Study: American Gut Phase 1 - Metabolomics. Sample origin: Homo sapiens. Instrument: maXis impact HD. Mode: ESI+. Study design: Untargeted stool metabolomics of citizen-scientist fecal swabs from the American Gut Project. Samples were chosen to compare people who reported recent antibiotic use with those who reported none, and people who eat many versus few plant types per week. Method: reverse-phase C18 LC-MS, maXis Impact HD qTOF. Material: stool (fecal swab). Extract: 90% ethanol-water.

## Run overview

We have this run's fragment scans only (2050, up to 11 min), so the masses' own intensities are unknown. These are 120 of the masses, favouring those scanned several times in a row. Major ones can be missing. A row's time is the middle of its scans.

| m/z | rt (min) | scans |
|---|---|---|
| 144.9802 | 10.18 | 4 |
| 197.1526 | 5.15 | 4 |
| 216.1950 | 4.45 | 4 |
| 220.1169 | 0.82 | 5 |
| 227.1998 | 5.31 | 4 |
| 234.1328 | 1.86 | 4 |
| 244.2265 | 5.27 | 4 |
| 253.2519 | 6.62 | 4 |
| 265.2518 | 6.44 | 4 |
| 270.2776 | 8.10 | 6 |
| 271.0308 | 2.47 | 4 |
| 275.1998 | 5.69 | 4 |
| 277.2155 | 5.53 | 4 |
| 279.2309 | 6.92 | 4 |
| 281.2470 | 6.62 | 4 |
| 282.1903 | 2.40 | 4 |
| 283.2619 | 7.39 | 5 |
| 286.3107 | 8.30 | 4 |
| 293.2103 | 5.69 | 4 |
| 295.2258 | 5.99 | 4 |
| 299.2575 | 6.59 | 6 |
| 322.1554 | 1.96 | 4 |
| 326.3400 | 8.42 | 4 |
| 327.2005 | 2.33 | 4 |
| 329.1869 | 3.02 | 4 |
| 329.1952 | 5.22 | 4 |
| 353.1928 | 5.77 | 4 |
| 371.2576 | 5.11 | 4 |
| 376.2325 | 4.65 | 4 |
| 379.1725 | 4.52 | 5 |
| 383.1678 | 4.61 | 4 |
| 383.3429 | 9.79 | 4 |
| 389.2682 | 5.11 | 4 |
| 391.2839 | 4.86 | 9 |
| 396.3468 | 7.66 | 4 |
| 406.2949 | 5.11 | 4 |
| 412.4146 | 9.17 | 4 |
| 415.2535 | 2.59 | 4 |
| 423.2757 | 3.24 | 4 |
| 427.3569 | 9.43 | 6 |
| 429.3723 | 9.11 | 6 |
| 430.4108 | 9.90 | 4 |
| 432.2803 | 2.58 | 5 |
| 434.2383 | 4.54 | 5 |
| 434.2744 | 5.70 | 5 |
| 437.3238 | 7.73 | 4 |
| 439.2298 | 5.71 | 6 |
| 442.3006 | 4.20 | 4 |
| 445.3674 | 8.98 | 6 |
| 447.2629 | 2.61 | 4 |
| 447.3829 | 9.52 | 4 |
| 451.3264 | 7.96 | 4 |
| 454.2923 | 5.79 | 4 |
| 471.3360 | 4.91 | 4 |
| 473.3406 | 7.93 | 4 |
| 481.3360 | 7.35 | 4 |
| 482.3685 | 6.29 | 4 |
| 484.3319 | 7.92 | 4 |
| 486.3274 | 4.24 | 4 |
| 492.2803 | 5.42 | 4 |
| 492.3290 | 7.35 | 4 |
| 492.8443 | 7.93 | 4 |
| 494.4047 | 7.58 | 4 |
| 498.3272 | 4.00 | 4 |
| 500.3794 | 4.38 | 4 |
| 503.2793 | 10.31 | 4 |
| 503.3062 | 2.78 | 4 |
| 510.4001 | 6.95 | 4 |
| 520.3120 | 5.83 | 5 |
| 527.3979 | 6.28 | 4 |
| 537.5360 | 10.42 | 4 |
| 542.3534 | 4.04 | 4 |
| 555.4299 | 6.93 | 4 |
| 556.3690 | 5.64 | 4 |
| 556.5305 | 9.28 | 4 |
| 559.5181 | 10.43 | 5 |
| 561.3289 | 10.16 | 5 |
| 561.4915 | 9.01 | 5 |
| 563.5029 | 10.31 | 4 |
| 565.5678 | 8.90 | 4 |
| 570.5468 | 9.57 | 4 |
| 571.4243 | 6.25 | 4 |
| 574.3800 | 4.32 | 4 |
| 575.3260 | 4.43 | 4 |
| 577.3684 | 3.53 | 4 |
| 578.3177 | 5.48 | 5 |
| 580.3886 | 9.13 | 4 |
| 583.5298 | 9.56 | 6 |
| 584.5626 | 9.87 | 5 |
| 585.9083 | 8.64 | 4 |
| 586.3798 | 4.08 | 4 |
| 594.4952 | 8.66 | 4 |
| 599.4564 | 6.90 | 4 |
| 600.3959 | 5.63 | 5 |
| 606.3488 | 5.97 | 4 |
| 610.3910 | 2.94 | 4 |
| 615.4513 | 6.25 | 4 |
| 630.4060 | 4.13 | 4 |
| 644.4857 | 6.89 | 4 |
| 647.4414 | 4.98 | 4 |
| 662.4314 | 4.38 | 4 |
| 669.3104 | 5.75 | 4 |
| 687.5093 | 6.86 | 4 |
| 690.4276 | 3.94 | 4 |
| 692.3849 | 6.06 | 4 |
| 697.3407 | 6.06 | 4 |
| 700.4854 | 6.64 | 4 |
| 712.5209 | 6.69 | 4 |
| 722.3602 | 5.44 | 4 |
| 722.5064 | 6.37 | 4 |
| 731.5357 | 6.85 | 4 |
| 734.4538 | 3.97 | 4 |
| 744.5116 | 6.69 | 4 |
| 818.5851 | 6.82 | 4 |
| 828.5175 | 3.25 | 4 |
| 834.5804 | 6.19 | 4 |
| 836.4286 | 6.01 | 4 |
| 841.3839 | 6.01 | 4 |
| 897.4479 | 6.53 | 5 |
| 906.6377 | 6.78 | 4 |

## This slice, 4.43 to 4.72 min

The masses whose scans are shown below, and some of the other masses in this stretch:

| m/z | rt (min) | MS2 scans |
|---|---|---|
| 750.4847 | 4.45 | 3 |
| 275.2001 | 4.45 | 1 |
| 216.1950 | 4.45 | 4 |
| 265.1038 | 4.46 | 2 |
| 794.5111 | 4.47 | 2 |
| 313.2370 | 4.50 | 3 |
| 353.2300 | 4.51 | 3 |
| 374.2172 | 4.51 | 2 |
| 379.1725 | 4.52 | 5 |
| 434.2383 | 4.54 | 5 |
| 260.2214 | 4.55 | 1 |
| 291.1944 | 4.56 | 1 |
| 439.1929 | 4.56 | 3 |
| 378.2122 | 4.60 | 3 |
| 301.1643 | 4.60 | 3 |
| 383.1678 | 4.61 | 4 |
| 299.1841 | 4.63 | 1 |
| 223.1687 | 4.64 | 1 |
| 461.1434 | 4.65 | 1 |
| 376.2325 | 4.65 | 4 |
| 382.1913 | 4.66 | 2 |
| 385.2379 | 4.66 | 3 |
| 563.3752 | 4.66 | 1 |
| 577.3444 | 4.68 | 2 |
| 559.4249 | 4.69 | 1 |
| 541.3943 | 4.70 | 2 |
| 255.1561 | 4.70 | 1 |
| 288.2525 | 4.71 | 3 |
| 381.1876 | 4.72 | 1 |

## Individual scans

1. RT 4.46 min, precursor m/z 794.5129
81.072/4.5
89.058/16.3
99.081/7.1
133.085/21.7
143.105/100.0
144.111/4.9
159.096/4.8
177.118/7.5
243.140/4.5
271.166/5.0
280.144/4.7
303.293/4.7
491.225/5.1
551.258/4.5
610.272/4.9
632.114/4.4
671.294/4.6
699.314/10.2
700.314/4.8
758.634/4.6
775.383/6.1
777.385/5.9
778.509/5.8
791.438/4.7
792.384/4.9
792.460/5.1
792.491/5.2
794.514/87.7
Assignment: Low-mass fragments fit 133.085 C6H13O3+, 99.081 C6H11O+. Possible markers: 133.085 (polyethylene glycol unit).

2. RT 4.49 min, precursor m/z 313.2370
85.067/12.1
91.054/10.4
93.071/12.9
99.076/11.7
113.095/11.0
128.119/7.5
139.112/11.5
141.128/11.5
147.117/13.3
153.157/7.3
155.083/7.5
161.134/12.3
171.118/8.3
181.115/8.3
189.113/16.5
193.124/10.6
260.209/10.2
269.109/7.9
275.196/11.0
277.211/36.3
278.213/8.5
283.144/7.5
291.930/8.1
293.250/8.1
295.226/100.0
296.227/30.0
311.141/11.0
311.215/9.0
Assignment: Ion formula C18H33O4+; adduct and structure open. A better scan would help confirm this.

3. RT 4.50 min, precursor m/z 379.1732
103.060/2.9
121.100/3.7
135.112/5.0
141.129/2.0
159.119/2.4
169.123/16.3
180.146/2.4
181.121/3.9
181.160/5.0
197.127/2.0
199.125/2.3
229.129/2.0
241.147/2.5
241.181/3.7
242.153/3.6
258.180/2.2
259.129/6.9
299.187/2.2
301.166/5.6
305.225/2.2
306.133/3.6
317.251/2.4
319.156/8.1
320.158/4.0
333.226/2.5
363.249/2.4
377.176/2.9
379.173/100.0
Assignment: Low-mass fragments fit 135.112 C5H15N2O2+, 121.100 C9H13+.

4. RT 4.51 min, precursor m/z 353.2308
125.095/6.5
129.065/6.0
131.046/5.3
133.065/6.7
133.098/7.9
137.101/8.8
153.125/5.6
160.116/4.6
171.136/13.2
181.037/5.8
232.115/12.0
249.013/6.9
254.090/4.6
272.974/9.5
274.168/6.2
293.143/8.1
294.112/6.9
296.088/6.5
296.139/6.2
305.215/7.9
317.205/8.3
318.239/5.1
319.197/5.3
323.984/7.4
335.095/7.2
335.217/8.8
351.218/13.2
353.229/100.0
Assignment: Best ion formula, uncertain: C20H33O5+.

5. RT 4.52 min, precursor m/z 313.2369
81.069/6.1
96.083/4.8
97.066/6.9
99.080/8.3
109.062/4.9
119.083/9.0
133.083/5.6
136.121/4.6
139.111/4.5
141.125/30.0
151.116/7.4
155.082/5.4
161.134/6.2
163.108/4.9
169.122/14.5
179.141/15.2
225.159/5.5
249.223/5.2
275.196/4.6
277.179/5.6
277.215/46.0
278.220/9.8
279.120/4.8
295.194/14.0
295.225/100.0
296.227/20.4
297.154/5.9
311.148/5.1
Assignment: Ion C18H33O4+, likely [M+H]+ of C18H32O4; structure open. Confidence 0.82. Class: Fatty Acyls.
Assigned peaks: 81.069 = C6H9+; 99.080 = C6H11O+; 139.111 = C9H15O+ loss of C9H18O3; 179.141 = C12H19O+ loss of C6H14O3; 277.215 = C18H29O2+ loss of 2 H2O; 295.225 = C18H31O3+ loss of H2O

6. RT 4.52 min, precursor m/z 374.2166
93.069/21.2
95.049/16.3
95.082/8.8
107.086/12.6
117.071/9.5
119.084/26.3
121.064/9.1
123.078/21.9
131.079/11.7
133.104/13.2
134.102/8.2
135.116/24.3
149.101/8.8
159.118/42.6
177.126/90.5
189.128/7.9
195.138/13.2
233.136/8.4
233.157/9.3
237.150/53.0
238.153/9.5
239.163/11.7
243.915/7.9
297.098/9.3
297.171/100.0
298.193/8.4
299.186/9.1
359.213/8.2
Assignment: Best ion formula, uncertain: C18H32NO7+. Confidence 0.58.
Assigned peaks: 93.069 = C7H9+; 95.049 = C6H7O+; 119.084 = C9H11+; 121.064 = C8H9O+; 123.078 = C8H11O+; 135.116 = C10H15+; 177.126 = C12H17O+ loss of C6H15NO6; 195.138 = C12H19O2+ loss of C6H13NO5; 233.136 = C11H21O5+ loss of C7H11NO2; 237.150 = C17H19N+•; 239.163 = C14H23O3+ loss of C4H9NO4

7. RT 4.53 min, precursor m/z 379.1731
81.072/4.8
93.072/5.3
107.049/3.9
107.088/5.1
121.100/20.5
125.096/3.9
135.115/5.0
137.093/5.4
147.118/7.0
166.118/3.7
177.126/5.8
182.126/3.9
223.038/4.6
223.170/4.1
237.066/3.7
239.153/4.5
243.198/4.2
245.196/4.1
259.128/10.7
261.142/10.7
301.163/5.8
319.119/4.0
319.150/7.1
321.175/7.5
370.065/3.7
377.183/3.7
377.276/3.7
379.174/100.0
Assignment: Losses from the precursor: C2H4O2 to 319.150. Low-mass fragments fit 125.096 C8H13O+, 121.100 C9H13+, 107.049 C7H7O+.

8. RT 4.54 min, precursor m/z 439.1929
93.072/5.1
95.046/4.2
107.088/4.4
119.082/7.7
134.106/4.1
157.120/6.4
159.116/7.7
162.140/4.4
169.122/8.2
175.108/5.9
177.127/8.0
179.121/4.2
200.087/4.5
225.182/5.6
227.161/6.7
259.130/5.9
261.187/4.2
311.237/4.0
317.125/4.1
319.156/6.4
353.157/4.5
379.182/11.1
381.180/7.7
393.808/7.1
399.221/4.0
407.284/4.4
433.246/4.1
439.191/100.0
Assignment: Best ion formula, uncertain: C20H32NaO9+. A better scan would help confirm this.

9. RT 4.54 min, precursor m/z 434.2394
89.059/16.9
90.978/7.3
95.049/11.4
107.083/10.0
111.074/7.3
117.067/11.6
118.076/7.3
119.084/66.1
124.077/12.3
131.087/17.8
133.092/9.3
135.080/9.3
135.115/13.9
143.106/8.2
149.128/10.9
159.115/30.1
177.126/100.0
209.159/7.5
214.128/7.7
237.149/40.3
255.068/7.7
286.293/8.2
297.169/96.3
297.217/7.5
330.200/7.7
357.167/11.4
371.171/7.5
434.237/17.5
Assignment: Ion formula C20H36NO9+; adduct and structure open. A better scan would help confirm this. Confidence 0.92.
Assigned peaks: 89.059 = C4H9O2+; 95.049 = C6H7O+; 119.084 = C9H11+; 135.080 = C9H11O+; 135.115 = C10H15+; 143.106 = C8H15O2+; 159.115 = C12H15+; 177.126 = C12H17O+; 237.149 = C17H19N+•; 255.068 = C8H15O9+ loss of C12H21N; 297.169 = C16H25O5+ loss of C4H11NO4; 434.237 = C20H36NO9+ (precursor)

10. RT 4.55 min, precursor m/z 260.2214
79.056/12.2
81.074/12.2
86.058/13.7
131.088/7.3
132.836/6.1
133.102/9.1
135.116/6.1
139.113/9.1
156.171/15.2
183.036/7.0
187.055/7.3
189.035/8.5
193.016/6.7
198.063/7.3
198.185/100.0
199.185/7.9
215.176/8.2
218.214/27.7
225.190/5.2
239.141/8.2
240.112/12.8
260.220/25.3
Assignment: Ion C14H30NO3+, likely [M+H]+ of C14H29NO3; structure open. Confidence 0.77.
Assigned peaks: 135.116 = C10H15+; 198.185 = C12H24NO+ loss of C2H6O2; 260.220 = C14H30NO3+ (precursor)
Structure candidates for C14H29NO3 [M+H]+, most likely first: N-[2-(2-hydroxyethoxy)ethyl]decanamide, CCCCCCCCCC(=O)NCCOCCO (35%); N-[3-(2-hydroxyethoxy)propyl]nonanamide, CCCCCCCCC(=O)NCCCOCCO (9%); not listed (56%)

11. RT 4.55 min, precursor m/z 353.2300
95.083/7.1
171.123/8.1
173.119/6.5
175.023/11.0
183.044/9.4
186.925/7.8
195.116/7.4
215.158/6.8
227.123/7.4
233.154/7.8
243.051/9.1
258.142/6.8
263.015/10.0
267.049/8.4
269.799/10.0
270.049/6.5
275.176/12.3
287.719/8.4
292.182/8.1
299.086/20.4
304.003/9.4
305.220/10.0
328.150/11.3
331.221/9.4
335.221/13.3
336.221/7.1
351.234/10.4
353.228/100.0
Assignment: Best ion formula, uncertain: C20H33O5+. A better scan would help confirm this.

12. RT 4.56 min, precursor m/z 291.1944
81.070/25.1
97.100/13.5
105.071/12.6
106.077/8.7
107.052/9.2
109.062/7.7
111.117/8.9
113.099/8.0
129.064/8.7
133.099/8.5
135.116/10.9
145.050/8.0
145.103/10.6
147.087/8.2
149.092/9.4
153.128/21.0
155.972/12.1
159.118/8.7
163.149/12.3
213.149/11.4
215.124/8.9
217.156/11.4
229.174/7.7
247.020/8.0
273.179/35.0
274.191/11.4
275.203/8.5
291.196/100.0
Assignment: Low-mass fragments fit 135.116 C10H15+, 97.100 C7H13+, 81.070 C6H9+.

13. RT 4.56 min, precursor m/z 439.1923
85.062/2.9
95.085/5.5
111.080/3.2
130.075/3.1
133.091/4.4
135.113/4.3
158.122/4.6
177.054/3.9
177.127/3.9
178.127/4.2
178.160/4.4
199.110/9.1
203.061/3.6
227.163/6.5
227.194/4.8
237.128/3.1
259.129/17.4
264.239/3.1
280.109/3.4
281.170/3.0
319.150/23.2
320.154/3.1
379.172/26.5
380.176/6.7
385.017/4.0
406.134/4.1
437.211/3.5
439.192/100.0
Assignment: Best ion formula, uncertain: C20H32NaO9+. Confidence 0.60.
Assigned peaks: 95.085 = C7H11+; 111.080 = C7H11O+; 177.054 = C10H9O3+; 199.110 = C14H15O+; 227.163 = C13H23O3+; 259.129 = C14H20NaO3+ loss of C6H12O6; 439.192 = C20H32NaO9+ (precursor)

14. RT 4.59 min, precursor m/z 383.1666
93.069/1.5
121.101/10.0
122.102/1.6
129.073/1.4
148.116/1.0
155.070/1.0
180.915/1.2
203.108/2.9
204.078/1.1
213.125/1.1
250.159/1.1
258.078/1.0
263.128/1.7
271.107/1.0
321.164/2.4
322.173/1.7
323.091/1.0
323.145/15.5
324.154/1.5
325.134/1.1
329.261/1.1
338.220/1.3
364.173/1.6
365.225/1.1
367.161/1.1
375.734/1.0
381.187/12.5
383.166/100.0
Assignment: Best ion formula, uncertain: C17H28NaO8+. Confidence 0.76.
Assigned peaks: 93.069 = C7H9+; 121.101 = C9H13+; 213.125 = C15H17O+; 321.164 = C16H26NaO5+ loss of CH2O3; 323.145 = C15H24NaO6+ loss of C2H4O2; 383.166 = C17H28NaO8+ (precursor)

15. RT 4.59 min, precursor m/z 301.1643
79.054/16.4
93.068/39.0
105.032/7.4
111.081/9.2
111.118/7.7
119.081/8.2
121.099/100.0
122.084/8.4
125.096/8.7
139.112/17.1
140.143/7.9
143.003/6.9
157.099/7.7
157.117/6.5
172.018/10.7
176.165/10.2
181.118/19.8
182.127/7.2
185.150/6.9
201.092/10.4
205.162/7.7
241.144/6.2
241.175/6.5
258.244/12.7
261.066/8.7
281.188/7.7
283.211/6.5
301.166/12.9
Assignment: Ion formula C15H25O6+; adduct and structure open. A better scan would help confirm this. Some main peaks are unassigned, so the spectrum may be mixed.

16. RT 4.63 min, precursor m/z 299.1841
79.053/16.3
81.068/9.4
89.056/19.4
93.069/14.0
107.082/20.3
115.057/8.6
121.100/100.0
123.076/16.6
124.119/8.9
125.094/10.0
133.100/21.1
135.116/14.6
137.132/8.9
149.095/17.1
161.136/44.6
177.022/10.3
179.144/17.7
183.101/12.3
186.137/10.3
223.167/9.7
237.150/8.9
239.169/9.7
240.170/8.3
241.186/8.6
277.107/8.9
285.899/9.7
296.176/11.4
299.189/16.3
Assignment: Best ion formula, uncertain: C16H27O5+. Confidence 0.65.
Assigned peaks: 79.053 = C6H7+; 81.068 = C6H9+; 93.069 = C7H9+; 121.100 = C9H13+ loss of C7H14O5; 133.100 = C10H13+ loss of C6H14O5; 135.116 = C10H15+ loss of C6H12O5; 137.132 = C10H17+ loss of C6H10O5; 149.095 = C10H13O+ loss of C6H14O4; 183.101 = C10H15O3+ loss of C6H12O2; 223.167 = C14H23O2+ loss of C2H4O3
Structure candidates for C16H26O5 [M+H]+, most likely first: CC1(C)OC2CCC3(C)OC(=O)OCC3C2(C)CCC1O (14%); CC(=O)OCCCC12OC1(C)CC(OC(C)=O)CC2(C)C (6%); CC(O)C(CCC(C(=O)O)C1=CCCCC1)C(C)C(=O)O (3%); not listed (77%)

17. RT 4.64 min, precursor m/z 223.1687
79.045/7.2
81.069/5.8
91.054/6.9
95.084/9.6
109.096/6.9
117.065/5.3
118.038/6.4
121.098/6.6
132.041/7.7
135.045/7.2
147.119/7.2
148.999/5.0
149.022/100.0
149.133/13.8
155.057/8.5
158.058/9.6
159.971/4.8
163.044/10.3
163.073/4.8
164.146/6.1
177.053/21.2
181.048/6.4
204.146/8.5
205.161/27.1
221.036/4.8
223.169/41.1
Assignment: Best ion formula, uncertain: C14H23O2+. Some main peaks are unassigned, so the spectrum may be mixed.

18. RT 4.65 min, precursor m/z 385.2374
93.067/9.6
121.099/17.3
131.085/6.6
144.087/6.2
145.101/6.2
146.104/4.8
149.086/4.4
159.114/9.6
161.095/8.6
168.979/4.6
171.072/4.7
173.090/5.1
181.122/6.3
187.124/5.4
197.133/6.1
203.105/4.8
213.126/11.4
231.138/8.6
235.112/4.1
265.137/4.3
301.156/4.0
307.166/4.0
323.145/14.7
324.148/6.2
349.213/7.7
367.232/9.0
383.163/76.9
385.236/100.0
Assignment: Best ion formula, uncertain: C24H33O4+. A better scan would help confirm this.

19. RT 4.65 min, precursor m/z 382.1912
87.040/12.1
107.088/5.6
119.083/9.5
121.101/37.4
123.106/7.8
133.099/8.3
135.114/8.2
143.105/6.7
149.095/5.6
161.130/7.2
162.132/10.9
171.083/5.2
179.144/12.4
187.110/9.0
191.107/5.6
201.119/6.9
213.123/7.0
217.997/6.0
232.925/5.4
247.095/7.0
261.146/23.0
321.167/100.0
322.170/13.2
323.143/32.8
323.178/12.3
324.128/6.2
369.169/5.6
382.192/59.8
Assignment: Best ion formula, uncertain: C22H25FN3O2+. Confidence 0.59.
Assigned peaks: 133.099 = C10H13+; 143.105 = C8H15O2+; 149.095 = C10H13O+; 161.130 = C12H17+; 187.110 = C13H15O+ loss of C9H10FN3O; 261.146 = C14H19N3O2+•; 321.167 = C21H23NO2+•; 323.143 = C21H20FO2+ loss of CH5N3; 382.192 = C22H25FN3O2+ (precursor)
Structure candidates for C22H24FN3O2 [M+H]+, most likely first: Cc1c(F)cccc1C1(C(=O)NO)CCC(c2ccc3cnn(C)c3c2)CC1 (7%); CC=C(C)C(C)=C(C)C1(C(=O)NO)Cc2cnc(-c3ccc(F)cc3)nc2C1 (4%); not listed (89%)

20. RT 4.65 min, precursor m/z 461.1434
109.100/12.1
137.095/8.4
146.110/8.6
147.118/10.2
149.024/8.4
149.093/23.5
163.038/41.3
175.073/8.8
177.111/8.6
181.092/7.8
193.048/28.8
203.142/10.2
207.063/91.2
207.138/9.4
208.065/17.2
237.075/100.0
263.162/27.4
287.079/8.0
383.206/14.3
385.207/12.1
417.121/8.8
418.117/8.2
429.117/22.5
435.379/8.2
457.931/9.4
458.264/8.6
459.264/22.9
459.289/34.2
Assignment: Best ion formula, uncertain: C23H25O10+. Confidence 0.83.
Assigned peaks: 109.100 = C8H13+; 137.095 = C9H13O+; 163.038 = C9H7O3+; 175.073 = C11H11O2+; 193.048 = C10H9O4+; 203.142 = C14H19O+; 207.063 = C11H11O4+; 237.075 = C12H13O5+; 429.117 = C22H21O9+ loss of CH4O

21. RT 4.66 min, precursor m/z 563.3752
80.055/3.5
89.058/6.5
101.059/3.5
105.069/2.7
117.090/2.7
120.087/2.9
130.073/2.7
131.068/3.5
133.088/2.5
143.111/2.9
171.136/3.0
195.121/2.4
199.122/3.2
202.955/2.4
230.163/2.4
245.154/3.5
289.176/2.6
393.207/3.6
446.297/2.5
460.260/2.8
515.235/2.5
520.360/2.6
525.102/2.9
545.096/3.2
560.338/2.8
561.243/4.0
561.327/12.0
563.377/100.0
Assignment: Low-mass fragments fit 117.090 C6H13O2+, 105.069 C8H9+, 101.059 C5H9O2+, 89.058 C4H9O2+. Possible markers: 89.058 (polyethylene glycol unit).

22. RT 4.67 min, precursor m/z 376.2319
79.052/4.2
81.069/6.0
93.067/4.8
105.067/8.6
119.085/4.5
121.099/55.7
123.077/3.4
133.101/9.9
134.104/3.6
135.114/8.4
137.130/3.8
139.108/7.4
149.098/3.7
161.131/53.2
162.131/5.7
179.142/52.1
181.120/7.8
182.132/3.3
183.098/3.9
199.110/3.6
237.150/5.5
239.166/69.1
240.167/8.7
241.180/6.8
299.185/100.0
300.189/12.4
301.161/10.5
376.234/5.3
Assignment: Ion formula C18H34NO7+; adduct and structure open. Confidence 0.99.
Assigned peaks: 81.069 = C6H9+; 119.085 = C9H11+; 121.099 = C9H13+; 133.101 = C10H13+; 161.131 = C12H17+; 179.142 = C12H19O+ loss of C6H15NO6; 181.120 = C11H17O2+ loss of C7H17NO5; 239.166 = C17H21N+•; 301.161 = C15H25O6+ loss of C3H9NO; 376.234 = C18H34NO7+ (precursor)

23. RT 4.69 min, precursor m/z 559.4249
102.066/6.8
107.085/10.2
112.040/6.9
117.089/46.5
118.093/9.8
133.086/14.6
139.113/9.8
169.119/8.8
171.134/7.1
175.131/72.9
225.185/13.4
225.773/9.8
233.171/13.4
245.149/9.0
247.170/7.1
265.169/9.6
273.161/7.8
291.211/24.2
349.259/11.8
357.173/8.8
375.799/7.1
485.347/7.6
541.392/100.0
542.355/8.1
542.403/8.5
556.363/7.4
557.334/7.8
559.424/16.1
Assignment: Low-mass fragments fit 133.086 C6H13O3+, 107.085 C8H11+.

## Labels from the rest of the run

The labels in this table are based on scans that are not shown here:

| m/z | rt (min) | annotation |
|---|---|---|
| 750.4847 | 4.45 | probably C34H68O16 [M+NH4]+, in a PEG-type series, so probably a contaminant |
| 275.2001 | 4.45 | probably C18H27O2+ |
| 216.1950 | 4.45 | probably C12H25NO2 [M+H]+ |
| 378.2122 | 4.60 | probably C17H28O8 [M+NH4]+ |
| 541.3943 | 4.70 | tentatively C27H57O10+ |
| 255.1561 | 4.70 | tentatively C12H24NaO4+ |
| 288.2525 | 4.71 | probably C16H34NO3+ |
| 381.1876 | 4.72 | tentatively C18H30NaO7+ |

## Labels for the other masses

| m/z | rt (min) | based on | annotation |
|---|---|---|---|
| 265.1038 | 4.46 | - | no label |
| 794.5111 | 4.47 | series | likely a PEG-type polymer or detergent, one of a series with steps of C2H4O |
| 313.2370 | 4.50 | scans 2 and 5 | probably C18H32O4 [M+H]+ |
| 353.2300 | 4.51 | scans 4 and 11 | tentatively C20H33O5+ |
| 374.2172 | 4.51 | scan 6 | tentatively C18H32NO7+ |
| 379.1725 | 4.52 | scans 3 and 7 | no label |
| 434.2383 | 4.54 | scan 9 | probably C20H36NO9+ |
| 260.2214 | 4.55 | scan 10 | probably C14H29NO3 [M+H]+ |
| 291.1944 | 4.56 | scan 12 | no label |
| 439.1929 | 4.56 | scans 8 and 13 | tentatively C20H32NaO9+ |
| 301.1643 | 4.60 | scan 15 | probably C15H25O6+ (the spectrum may be mixed) |
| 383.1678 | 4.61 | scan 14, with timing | probably [M+Na]+ of the molecule that gives 378.2122 (C17H28O8) |
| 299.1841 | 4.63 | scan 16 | tentatively C16H27O5+ |
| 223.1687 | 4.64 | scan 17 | tentatively C14H23O2+ (the spectrum may be mixed) |
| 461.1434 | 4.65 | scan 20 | tentatively C23H25O10+ |
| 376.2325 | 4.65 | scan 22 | C18H34NO7+ |
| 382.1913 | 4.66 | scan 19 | tentatively C22H25FN3O2+ |
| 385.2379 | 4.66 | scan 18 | tentatively C24H33O4+ |
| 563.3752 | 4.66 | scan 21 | no label |
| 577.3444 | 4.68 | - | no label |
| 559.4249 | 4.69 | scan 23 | no label |

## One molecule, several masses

- At 4.60 min, 2 masses probably come from one molecule, C17H28O8: 378.2122 [M+NH4]+ and 383.1678 [M+Na]+.